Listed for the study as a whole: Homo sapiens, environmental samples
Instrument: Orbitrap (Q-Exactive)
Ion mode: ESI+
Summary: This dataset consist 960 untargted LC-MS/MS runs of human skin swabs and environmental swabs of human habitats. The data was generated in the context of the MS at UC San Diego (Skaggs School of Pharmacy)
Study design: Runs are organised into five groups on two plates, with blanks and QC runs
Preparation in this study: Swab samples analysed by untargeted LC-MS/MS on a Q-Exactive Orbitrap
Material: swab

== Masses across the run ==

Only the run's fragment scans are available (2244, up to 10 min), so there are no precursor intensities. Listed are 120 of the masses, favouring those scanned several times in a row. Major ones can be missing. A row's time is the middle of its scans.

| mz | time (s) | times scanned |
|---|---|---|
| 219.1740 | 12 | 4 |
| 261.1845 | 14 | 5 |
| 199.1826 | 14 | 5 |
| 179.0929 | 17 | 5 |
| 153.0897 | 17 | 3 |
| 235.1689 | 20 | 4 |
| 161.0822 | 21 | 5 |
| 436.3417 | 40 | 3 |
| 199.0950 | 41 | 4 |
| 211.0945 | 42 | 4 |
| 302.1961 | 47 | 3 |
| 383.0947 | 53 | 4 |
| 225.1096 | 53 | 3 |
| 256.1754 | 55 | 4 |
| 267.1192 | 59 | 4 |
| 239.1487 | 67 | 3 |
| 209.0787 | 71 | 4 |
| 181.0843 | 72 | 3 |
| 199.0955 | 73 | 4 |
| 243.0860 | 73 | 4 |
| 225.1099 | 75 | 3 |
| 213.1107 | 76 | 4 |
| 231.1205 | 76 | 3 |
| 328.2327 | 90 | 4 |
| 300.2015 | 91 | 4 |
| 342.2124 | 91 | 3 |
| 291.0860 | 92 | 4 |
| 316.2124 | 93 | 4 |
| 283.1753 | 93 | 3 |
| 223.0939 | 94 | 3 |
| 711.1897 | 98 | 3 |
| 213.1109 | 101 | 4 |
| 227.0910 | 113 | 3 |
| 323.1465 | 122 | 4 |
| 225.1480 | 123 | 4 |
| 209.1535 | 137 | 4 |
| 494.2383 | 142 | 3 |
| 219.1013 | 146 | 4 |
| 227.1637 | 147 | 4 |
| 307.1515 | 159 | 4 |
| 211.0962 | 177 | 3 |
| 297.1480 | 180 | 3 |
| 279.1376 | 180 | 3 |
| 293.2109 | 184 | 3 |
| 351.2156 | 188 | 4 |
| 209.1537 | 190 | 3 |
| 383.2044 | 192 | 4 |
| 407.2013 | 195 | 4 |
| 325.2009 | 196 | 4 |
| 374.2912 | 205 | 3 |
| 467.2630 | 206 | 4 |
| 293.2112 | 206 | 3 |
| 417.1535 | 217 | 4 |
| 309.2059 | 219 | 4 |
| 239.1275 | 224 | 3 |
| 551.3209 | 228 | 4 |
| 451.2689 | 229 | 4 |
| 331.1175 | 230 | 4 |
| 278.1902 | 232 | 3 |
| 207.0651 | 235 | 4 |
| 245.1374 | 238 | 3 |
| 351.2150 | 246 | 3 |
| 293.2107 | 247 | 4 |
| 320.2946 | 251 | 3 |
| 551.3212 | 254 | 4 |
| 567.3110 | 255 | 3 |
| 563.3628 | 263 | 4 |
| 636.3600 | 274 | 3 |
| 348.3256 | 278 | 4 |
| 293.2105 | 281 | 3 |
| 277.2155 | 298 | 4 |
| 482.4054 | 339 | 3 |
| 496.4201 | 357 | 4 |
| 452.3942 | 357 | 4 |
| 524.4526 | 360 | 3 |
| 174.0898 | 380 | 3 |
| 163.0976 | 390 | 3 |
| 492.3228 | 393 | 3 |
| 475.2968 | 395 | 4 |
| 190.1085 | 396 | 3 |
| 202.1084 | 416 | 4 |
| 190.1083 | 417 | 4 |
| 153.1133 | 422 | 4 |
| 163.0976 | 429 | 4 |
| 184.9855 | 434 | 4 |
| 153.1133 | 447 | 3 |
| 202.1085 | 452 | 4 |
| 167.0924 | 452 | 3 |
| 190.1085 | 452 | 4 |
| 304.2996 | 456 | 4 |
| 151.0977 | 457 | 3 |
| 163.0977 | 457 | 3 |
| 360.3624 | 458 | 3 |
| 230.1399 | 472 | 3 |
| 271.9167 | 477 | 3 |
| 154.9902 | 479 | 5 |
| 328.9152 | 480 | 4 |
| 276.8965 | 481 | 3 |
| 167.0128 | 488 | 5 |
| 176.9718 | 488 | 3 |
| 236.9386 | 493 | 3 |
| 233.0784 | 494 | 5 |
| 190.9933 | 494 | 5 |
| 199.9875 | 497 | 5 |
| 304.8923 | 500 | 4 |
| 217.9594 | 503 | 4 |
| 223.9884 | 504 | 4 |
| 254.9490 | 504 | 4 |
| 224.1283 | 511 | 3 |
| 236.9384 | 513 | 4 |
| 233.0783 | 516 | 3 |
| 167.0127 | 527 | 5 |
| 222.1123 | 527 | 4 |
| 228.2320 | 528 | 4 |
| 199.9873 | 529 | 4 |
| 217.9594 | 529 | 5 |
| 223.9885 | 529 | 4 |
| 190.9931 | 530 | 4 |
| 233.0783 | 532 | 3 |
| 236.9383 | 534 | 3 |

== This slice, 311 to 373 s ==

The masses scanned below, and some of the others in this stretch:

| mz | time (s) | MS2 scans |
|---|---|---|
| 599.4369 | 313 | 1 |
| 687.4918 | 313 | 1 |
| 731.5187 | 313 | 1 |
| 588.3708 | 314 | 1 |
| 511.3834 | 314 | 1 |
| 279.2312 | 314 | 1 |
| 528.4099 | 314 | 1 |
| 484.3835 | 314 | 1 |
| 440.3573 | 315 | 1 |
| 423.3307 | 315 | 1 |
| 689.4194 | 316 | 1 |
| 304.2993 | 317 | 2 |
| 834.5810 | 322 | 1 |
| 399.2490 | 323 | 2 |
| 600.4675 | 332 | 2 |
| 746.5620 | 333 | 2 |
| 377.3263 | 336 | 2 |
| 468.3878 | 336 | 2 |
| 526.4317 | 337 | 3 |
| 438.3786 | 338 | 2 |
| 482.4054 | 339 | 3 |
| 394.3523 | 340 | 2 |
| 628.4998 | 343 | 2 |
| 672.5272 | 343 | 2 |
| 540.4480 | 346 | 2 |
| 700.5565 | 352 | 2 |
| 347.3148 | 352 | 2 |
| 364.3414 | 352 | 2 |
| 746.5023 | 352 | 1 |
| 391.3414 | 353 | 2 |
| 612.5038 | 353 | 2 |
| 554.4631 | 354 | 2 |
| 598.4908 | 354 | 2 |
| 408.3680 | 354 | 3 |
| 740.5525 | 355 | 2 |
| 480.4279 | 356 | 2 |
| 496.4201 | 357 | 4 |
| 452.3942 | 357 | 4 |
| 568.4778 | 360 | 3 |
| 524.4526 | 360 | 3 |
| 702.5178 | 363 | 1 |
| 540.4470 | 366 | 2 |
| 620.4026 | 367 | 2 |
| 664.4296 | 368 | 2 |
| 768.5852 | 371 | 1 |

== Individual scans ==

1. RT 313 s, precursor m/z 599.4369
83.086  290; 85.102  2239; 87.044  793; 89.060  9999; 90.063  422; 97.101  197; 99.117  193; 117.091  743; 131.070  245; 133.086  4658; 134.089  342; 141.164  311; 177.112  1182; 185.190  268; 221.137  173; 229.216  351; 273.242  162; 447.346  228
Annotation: Tentatively CCCCCCCCCCOCCOCCOCCOCCOCCOCCOCCOCCOCCOCCO or a related isomer (C30H62O11, [M+H]+).
Annotated peaks:
- 85.102 C6H13+
- 87.044 C4H7O2+
- 89.060 C4H9O2+
- 117.091 C6H13O2+
- 133.086 C6H13O3+
- 177.112 C8H17O4+

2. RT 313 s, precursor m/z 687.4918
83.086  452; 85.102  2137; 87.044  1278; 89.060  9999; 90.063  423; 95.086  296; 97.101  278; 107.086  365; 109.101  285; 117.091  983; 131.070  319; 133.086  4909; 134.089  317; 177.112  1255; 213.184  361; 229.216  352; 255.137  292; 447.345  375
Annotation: Tentatively CCCCCCCCCCOCCOCCOCCOCCOCCOCCOCCOCCOCCOCCOCCOCCO or a related isomer (C34H70O13, [M+H]+).
Annotated peaks:
- 83.086 C6H11+
- 85.102 C6H13+
- 87.044 C4H7O2+
- 89.060 C4H9O2+
- 117.091 C6H13O2+
- 133.086 C6H13O3+
- 177.112 C8H17O4+

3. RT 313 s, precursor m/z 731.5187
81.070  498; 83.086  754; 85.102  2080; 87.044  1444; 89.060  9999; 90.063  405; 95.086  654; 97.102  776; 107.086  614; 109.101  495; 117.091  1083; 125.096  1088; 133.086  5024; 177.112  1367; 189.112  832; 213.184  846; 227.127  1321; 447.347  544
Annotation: Small ions: 133.086 C6H13O3+, 125.096 C8H13O+, 117.091 C6H13O2+, 107.086 C8H11+, 97.102 C7H13+, 95.086 C7H11+, 89.060 C4H9O2+, 87.044 C4H7O2+, 85.102 C6H13+, 83.086 C6H11+. Often a marker: 133.086 (polyethylene glycol unit), 89.060 (polyethylene glycol unit); isomers are possible. No confident formula. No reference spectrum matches.

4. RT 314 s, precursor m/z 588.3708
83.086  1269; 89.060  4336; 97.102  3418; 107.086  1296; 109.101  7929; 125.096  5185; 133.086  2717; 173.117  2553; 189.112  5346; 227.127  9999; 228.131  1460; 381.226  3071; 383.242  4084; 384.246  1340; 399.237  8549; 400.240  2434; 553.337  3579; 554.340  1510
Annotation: Best ion formula, uncertain: C30H54NO10+.
Annotated peaks:
- 83.086 C6H11+
- 89.060 C4H9O2+
- 97.102 C7H13+
- 107.086 C8H11+
- 109.101 C8H13+
- 125.096 C8H13O+
- 133.086 C6H13O3+
- 173.117 C9H17O3+
- 189.112 C9H17O4+
- 227.127 C12H19O4+
- 381.226 C21H33O6+
- 383.242 C21H35O6+
- 399.237 C21H35O7+
- 553.337 C30H49O9+ (H2O + NH3 lost)

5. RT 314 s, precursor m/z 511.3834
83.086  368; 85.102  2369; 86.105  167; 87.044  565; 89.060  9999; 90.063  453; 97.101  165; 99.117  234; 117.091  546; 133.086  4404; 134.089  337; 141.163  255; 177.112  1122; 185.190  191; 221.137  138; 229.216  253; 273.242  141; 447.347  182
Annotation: Tentatively CCCCCCCCCCOCCOCCOCCOCCOCCOCCOCCOCCO or a related isomer (C26H54O9, [M+H]+). Class: Organooxygen compounds.
Annotated peaks:
- 85.102 C6H13+
- 87.044 C4H7O2+
- 89.060 C4H9O2+
- 117.091 C6H13O2+
- 133.086 C6H13O3+
- 177.112 C8H17O4+

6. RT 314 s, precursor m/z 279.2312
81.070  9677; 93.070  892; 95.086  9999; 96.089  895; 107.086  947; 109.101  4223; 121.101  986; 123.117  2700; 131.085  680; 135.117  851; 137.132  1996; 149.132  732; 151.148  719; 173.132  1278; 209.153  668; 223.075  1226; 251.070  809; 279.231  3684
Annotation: Likely the lipid FA 18:3 (C18H30O2, [M+H]+).
Annotated peaks:
- 81.070 C6H9+
- 93.070 C7H9+
- 95.086 C7H11+
- 107.086 C8H11+
- 109.101 C8H13+
- 121.101 C9H13+
- 123.117 C9H15+
- 131.085 C10H11+
- 135.117 C10H15+
- 137.132 C10H17+
- 149.132 C11H17+
- 151.148 C11H19+
- 209.153 C13H21O2+ (C5H10 lost)
- 279.231 C18H31O2+ precursor

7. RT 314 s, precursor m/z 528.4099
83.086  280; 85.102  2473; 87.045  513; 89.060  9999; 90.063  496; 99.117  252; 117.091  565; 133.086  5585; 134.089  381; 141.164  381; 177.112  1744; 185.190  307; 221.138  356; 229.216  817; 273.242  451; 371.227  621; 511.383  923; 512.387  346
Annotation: Elutes with scan 5, and together they fit one molecule, C26H54O9, as [M+H]+ there and [M+NH4]+ here. Tentatively CCCCCCCCCCOCCOCCOCCOCCOCCOCCOCCOCCO or a related isomer (C26H54O9, [M+NH4]+).
Annotated peaks:
- 85.102 C6H13+
- 87.045 C4H7O2+
- 89.060 C4H9O2+
- 117.091 C6H13O2+
- 133.086 C6H13O3+
- 177.112 C8H17O4+
- 229.216 C14H29O2+
- 273.242 C16H33O3+
- 371.227 C16H35O9+
- 511.383 C26H55O9+ (NH3 lost)

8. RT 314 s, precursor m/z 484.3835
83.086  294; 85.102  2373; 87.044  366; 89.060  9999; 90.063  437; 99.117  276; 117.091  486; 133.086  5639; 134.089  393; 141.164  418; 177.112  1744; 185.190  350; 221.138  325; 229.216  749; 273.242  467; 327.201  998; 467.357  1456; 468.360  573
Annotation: Tentatively CCCCCCCCCCOCCOCCOCCOCCOCCOCCOCCO or a related isomer (C24H50O8, [M+NH4]+). Class: Organooxygen compounds.
Annotated peaks:
- 85.102 C6H13+
- 89.060 C4H9O2+
- 117.091 C6H13O2+
- 133.086 C6H13O3+
- 141.164 C10H21+
- 177.112 C8H17O4+
- 229.216 C14H29O2+
- 327.201 C14H31O8+
- 467.357 C24H51O8+ (NH3 lost)

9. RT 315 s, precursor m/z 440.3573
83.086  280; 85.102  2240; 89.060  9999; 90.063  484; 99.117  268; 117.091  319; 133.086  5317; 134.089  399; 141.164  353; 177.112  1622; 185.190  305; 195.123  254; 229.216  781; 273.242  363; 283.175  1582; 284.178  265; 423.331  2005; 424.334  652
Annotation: Tentatively CCCCCCCCCCOCCOCCOCCOCCOCCOCCO or a related isomer (C22H46O7, [M+NH4]+). Class: Organooxygen compounds.
Annotated peaks:
- 85.102 C6H13+
- 89.060 C4H9O2+
- 133.086 C6H13O3+
- 177.112 C8H17O4+
- 229.216 C14H29O2+
- 283.175 C12H27O7+
- 423.331 C22H47O7+ (NH3 lost)
Structure candidates for C22H46O7 [M+NH4]+, most likely first:
- 0.40 CCCCCCCCCCOCCOCCOCCOCCOCCOCCO
- 0.06 CC(C)CCCCCCCOCCOCCOCCOCCOCCOCCO
- 0.54 not listed

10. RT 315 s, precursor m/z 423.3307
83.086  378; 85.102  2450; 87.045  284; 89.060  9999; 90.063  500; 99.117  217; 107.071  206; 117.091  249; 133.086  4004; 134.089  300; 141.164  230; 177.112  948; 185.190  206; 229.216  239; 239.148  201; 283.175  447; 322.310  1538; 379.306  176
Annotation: Appears at about the same time as scan 9, and the two masses fit one molecule, C22H46O7, as [M+NH4]+ there and [M+H]+ here. Tentatively CCCCCCCCCCOCCOCCOCCOCCOCCOCCO or a related isomer (C22H46O7, [M+H]+).
Annotated peaks:
- 85.102 C6H13+
- 89.060 C4H9O2+
- 133.086 C6H13O3+
- 177.112 C8H17O4+
- 283.175 C12H27O7+

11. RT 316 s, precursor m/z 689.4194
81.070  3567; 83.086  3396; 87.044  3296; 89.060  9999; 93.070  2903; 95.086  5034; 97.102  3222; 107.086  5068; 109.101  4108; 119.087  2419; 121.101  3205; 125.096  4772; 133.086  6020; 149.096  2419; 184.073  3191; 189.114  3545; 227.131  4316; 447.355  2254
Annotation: Small ions: 149.096 C10H13O+, 133.086 C6H13O3+, 125.096 C8H13O+, 121.101 C9H13+, 109.101 C8H13+, 107.086 C8H11+, 97.102 C7H13+, 95.086 C7H11+, 93.070 C7H9+, 89.060 C4H9O2+, 87.044 C4H7O2+, 83.086 C6H11+, 81.070 C6H9+. Often a marker: 133.086 (polyethylene glycol unit), 89.060 (polyethylene glycol unit); isomers are possible. No confident formula. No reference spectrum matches.

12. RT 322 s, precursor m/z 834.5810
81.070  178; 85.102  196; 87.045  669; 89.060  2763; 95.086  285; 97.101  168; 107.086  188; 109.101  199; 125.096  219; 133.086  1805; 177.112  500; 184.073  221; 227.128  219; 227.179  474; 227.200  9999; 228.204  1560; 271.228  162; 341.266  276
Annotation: Likely CCCCCCCCCCCC(=O)OCCOCCOCCOCCOCCOCCOCCOCCOCCOCCOCCOCCOCCOCCO or a close isomer (C40H80O16, [M+NH4]+).
Annotated peaks:
- 87.045 C4H7O2+
- 89.060 C4H9O2+
- 133.086 C6H13O3+
- 177.112 C8H17O4+
- 227.179 C17H23+
- 227.200 C14H27O2+

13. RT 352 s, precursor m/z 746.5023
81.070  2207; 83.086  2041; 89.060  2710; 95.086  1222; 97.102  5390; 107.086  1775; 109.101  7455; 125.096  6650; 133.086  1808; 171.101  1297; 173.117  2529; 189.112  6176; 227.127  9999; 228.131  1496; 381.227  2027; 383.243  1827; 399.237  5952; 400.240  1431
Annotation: Small ions: 173.117 C9H17O3+, 133.086 C6H13O3+, 125.096 C8H13O+, 109.101 C8H13+, 107.086 C8H11+, 97.102 C7H13+, 95.086 C7H11+, 89.060 C4H9O2+, 83.086 C6H11+, 81.070 C6H9+. Often a marker: 133.086 (polyethylene glycol unit), 89.060 (polyethylene glycol unit); isomers are possible. Candidate ion formulas, none certain: C39H72NO12+ 0.27. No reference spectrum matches.

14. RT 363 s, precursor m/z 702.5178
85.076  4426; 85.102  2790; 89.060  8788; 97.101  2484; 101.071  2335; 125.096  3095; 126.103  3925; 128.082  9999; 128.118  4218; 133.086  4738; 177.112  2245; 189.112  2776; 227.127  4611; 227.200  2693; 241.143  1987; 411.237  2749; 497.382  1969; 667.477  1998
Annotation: Best ion formula, uncertain: C38H72NO10+. A better scan would help confirm this.
Annotated peaks:
- 85.102 C6H13+
- 97.101 C7H13+
- 125.096 C8H13O+
- 189.112 C9H17O4+
- 227.127 C12H19O4+
- 227.200 C14H27O2+
- 241.143 C13H21O4+
- 497.382 C29H53O6+
- 667.477 C38H67O9+ (H2O + NH3 lost)
Structure candidates for C38H68O10 [M+NH4]+, most likely first:
- 0.19 CCCCCCCCCc1ccc(OCCOCCOCCOCCOCCOCCOCCOCCOC(=O)CCCCCC)cc1
- 0.81 not listed

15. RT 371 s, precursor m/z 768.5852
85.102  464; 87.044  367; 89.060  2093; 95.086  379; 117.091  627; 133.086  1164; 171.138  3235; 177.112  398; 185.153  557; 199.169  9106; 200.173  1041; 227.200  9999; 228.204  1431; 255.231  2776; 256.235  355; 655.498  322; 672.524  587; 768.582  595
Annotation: C40H82NO12+; most likely C40H78O12 as [M+NH4]+. No structure assigned.
Annotated peaks:
- 85.102 C6H13+
- 89.060 C4H9O2+
- 117.091 C6H13O2+
- 133.086 C6H13O3+
- 171.138 C10H19O2+
- 185.153 C11H21O2+
- 199.169 C12H23O2+
- 227.200 C14H27O2+
- 255.231 C16H31O2+
- 768.582 C40H82NO12+ precursor
Structure candidates for C40H78O12 [M+NH4]+, most likely first:
- 0.43 CCCCCCCCCCCC(=O)OCCOCCOCCOCCOCCOCCOCCOCCOCCOC(=O)CCCCCCCCC
- 0.03 CCCCCCCCCCCCCC(=O)OCCOCCOCCOCCOCCOCCOCCOCCOCCOC(=O)CCCCCCC (in silico)
- 0.54 not listed

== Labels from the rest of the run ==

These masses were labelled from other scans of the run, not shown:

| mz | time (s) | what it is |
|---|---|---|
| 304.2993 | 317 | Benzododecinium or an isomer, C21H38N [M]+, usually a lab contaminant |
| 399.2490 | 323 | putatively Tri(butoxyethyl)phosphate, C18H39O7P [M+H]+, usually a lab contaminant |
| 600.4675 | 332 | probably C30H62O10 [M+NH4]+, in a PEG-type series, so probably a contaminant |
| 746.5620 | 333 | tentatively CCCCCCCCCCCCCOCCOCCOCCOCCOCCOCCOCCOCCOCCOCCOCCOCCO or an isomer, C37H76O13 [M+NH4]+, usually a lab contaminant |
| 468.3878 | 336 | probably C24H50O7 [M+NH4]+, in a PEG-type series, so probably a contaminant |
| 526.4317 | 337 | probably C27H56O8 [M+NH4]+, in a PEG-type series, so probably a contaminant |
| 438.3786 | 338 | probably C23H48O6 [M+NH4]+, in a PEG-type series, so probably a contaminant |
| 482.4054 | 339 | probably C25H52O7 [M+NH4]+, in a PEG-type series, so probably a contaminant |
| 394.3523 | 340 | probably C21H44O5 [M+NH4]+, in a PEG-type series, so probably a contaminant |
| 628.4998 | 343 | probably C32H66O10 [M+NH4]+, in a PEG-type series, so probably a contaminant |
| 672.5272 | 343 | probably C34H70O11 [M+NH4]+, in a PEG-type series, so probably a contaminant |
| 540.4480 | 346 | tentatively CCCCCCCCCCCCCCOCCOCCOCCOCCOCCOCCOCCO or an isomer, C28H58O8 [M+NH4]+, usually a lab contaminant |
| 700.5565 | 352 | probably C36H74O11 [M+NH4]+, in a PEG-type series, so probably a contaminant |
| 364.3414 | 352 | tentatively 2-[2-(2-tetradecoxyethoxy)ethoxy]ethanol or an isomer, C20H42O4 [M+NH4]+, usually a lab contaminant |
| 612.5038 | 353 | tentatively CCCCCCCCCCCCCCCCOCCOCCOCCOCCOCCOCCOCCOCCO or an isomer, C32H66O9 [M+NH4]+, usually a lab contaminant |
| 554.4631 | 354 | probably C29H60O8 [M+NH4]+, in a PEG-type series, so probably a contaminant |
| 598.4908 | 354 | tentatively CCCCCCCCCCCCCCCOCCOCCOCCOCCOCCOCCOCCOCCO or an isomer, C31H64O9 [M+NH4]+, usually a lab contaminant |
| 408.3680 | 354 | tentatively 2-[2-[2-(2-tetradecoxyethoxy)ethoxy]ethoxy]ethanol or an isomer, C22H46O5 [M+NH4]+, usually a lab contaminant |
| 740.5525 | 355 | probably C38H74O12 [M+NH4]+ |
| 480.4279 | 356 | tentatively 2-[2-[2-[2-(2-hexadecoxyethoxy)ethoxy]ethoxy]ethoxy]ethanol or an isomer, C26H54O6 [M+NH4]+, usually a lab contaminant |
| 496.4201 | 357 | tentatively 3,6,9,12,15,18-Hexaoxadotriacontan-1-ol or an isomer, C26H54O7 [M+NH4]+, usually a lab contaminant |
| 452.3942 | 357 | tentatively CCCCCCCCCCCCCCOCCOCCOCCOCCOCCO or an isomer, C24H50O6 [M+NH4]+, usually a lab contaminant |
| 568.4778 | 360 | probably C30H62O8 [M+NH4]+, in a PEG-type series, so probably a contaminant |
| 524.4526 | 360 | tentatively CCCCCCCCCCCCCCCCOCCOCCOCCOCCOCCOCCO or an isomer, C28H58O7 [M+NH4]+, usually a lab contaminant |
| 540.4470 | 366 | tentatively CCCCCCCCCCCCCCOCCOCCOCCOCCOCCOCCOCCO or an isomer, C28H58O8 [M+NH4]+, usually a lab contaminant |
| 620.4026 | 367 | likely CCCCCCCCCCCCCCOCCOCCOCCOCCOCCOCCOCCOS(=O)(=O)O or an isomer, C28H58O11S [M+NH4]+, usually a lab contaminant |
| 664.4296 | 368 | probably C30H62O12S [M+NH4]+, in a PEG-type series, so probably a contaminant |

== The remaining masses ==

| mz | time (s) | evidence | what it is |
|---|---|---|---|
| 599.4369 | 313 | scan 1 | tentatively CCCCCCCCCCOCCOCCOCCOCCOCCOCCOCCOCCOCCOCCO or an isomer, C30H62O11 [M+H]+, usually a lab contaminant |
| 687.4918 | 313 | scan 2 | tentatively CCCCCCCCCCOCCOCCOCCOCCOCCOCCOCCOCCOCCOCCOCCOCCO or an isomer, C34H70O13 [M+H]+, usually a lab contaminant |
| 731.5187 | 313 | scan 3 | unknown |
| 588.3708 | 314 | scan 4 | tentatively C30H54NO10+ |
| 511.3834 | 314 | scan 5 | tentatively CCCCCCCCCCOCCOCCOCCOCCOCCOCCOCCOCCO or an isomer, C26H54O9 [M+H]+, usually a lab contaminant |
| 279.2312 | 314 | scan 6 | likely FA 18:3, C18H30O2 [M+H]+ |
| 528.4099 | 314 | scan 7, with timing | probably [M+NH4]+ of the molecule that gives 511.3834 (tentatively CCCCCCCCCCOCCOCCOCCOCCOCCOCCOCCOCCO or an isomer), usually a lab contaminant |
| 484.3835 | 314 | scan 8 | tentatively CCCCCCCCCCOCCOCCOCCOCCOCCOCCOCCO or an isomer, C24H50O8 [M+NH4]+, usually a lab contaminant |
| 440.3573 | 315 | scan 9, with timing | probably [M+NH4]+ of the molecule that gives 423.3307 (tentatively CCCCCCCCCCOCCOCCOCCOCCOCCOCCO or an isomer), usually a lab contaminant |
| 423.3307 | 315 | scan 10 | tentatively CCCCCCCCCCOCCOCCOCCOCCOCCOCCO or an isomer, C22H46O7 [M+H]+, usually a lab contaminant |
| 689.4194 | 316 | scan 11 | unknown |
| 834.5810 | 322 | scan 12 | likely CCCCCCCCCCCC(=O)OCCOCCOCCOCCOCCOCCOCCOCCOCCOCCOCCOCCOCCOCCO or an isomer, C40H80O16 [M+NH4]+, usually a lab contaminant |
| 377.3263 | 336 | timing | probably [M+H]+ of the molecule that gives 394.3523 (C21H44O5), in a PEG-type series, so probably a contaminant |
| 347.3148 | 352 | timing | probably [M+H]+ of the molecule that gives 364.3414 (tentatively 2-[2-(2-tetradecoxyethoxy)ethoxy]ethanol or an isomer), usually a lab contaminant |
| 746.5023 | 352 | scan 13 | unknown |
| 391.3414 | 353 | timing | probably [M+H]+ of the molecule that gives 408.3680 (C22H46O5), usually a lab contaminant |
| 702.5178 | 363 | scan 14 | tentatively C38H72NO10+ |
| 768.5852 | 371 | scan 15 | probably C40H78O12 [M+NH4]+ |

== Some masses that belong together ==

- At 314 s, 2 masses probably come from one molecule, tentatively CCCCCCCCCCOCCOCCOCCOCCOCCOCCOCCOCCO or an isomer (C26H54O9), usually a lab contaminant: 511.3834 [M+H]+ and 528.4099 [M+NH4]+.
- At 315 s, 2 masses probably come from one molecule, tentatively CCCCCCCCCCOCCOCCOCCOCCOCCOCCO or an isomer (C22H46O7), usually a lab contaminant: 423.3307 [M+H]+ and 440.3573 [M+NH4]+.
- At 340 s, 2 masses probably come from one molecule, C21H44O5, in a PEG-type series, so probably a contaminant: 394.3523 [M+NH4]+ and 377.3263 [M+H]+.
- At 352 s, 2 masses probably come from one molecule, tentatively 2-[2-(2-tetradecoxyethoxy)ethoxy]ethanol or an isomer (C20H42O4), usually a lab contaminant: 364.3414 [M+NH4]+ and 347.3148 [M+H]+.
- At 354 s, 2 masses probably come from one molecule, tentatively 2-[2-[2-(2-tetradecoxyethoxy)ethoxy]ethoxy]ethanol or an isomer (C22H46O5), usually a lab contaminant: 408.3680 [M+NH4]+ and 391.3414 [M+H]+.